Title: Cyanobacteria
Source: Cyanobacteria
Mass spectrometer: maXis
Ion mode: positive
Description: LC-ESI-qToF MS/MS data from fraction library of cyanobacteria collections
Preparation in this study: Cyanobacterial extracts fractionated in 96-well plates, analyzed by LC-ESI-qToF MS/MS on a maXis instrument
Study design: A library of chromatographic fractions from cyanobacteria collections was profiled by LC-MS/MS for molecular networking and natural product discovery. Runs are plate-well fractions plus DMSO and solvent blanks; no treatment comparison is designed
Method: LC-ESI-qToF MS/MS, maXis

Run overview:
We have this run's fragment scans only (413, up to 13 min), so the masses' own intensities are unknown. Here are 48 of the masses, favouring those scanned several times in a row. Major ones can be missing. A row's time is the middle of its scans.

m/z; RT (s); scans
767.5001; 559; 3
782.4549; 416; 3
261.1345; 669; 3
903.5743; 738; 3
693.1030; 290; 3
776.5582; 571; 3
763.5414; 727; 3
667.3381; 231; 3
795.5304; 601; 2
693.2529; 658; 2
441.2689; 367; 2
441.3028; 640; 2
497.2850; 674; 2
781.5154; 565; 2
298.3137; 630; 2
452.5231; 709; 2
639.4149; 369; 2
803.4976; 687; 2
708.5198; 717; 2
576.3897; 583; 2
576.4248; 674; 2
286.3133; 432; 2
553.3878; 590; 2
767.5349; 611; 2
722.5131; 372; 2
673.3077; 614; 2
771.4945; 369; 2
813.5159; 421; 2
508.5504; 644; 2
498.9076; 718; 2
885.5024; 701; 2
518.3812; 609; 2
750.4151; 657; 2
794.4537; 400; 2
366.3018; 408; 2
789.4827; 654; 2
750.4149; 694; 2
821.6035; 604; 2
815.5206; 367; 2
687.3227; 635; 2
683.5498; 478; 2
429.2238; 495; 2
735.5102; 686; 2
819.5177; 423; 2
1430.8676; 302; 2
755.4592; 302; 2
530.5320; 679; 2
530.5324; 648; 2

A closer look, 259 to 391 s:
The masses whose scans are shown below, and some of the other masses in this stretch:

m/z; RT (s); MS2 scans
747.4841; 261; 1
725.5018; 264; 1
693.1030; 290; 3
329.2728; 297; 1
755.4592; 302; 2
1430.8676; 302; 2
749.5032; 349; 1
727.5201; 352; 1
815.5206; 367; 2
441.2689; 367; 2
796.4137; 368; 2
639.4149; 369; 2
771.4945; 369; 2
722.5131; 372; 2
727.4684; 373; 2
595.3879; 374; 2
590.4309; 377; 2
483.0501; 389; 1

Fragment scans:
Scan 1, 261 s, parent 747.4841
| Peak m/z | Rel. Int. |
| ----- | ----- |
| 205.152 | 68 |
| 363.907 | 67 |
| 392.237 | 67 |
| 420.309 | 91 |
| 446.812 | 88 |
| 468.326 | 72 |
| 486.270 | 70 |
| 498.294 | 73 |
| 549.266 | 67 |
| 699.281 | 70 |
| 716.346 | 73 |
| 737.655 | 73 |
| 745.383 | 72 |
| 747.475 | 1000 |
Tentative composition C40H64N6NaO6+. This ion alone may not settle the call.
Annotated peaks: m/z 747.475 precursor; m/z 549.266 C28H38N4NaO6+

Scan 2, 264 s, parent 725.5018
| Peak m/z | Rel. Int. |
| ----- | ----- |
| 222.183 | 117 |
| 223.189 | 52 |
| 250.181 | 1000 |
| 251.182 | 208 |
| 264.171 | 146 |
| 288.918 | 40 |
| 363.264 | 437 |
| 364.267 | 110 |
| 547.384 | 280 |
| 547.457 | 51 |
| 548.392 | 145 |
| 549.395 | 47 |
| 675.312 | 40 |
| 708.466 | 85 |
Tentative composition C40H65N6O6+. A better scan would help confirm this.
Ranked candidates for C40H64N6O6 [M+H]+: Almiramide B, C#CCCCCC(C)C(=O)N(C)C(C(=O)N(C)C(C(=O)NC(C(=O)N(C)C(C)C(=O)N(C)C(Cc1ccccc1)C(N)=O)C(C)C)C(C)C)C(C)C (0.24); something else (0.76)
Annotated peaks: m/z 708.466 C40H62N5O6+; m/z 264.171 C14H22N3O2+; m/z 250.181 C15H24NO2+

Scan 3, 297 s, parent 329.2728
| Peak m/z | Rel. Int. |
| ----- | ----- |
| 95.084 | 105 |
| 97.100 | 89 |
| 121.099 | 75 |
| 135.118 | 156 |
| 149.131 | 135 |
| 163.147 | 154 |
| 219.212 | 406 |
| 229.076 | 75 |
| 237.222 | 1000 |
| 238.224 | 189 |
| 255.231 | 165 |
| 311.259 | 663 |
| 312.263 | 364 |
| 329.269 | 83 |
Probably MG 16:1, C19H36O4, as [M+H]+.
Annotated peaks: m/z 329.269 precursor; m/z 311.259 C19H35O3+; m/z 255.231 C16H31O2+; m/z 237.222 C16H29O+; m/z 219.212 C16H27+; m/z 163.147 C12H19+; m/z 149.131 C11H17+; m/z 135.118 C10H15+; m/z 97.100 C7H13+; m/z 95.084 C7H11+

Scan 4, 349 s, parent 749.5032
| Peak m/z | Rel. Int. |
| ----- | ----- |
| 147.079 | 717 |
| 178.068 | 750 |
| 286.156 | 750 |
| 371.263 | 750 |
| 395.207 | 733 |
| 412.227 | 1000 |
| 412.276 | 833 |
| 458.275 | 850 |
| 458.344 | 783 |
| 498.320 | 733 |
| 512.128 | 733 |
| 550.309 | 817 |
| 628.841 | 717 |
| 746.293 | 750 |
Tentative composition C40H66N6NaO6+. This ion alone may not settle the call.
Annotated peaks: m/z 550.309 C31H45NNaO6+; m/z 178.068 C5H9N5NaO+

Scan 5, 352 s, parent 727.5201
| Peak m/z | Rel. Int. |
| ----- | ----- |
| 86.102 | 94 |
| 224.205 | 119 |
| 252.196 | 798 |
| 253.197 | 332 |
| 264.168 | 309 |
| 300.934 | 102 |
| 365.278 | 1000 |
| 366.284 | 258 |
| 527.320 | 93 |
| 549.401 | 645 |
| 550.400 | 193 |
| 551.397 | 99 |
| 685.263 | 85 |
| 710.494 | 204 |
Tentative composition C40H67N6O6+. A better scan would help confirm this.
Ranked candidates for C40H66N6O6 [M+H]+: Almiramide C, C=CCCCCC(C)C(=O)N(C)C(C(=O)N(C)C(C(=O)NC(C(=O)N(C)C(C)C(=O)N(C)C(Cc1ccccc1)C(N)=O)C(C)C)C(C)C)C(C)C (0.35); something else (0.65)
Annotated peaks: m/z 527.320 C29H43N4O5+; m/z 252.196 C15H26NO2+

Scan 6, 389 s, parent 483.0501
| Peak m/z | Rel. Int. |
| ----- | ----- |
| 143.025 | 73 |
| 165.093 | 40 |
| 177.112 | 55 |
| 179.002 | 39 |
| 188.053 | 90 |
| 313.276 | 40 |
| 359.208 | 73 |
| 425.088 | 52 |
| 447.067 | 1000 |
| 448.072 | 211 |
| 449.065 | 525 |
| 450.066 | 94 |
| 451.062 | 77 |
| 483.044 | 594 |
[M+Na]+ of C20H23Cl3N2O2S; best candidate, uncertain: Barbamide, COC(=CC(=O)N(C)C(Cc1ccccc1)c1nccs1)CC(C)C(Cl)(Cl)Cl. Likely class: Benzene and substituted derivatives.
Ranked candidates for C20H23Cl3N2O2S [M+Na]+: Barbamide, COC(=CC(=O)N(C)C(Cc1ccccc1)c1nccs1)CC(C)C(Cl)(Cl)Cl (0.61); something else (0.39)
Annotated peaks: m/z 483.044 precursor; m/z 447.067 C20H22Cl2N2NaO2S+; m/z 425.088 C20H23Cl2N2O2S+; m/z 188.053 C11H10NS+

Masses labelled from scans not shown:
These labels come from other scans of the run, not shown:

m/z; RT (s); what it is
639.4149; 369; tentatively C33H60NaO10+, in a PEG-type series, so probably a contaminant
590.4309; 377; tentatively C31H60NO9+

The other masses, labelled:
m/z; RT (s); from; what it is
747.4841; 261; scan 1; tentatively C40H64N6NaO6+
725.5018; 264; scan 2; tentatively C40H65N6O6+
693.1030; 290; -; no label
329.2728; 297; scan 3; likely MG 16:1, C19H36O4 [M+H]+
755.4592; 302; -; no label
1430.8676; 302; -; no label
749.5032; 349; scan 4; tentatively C40H66N6NaO6+
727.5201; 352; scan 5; tentatively C40H67N6O6+
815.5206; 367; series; probably an ethoxylated polymer, one of a series with steps of C2H4O
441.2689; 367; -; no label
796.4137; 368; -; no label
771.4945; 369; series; probably an ethoxylated polymer, one of a series with steps of C2H4O
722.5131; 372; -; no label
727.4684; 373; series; probably an ethoxylated polymer, one of a series with steps of C2H4O
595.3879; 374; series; probably an ethoxylated polymer, one of a series with steps of C2H4O
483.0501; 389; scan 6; tentatively Barbamide, C20H23Cl3N2O2S [M+Na]+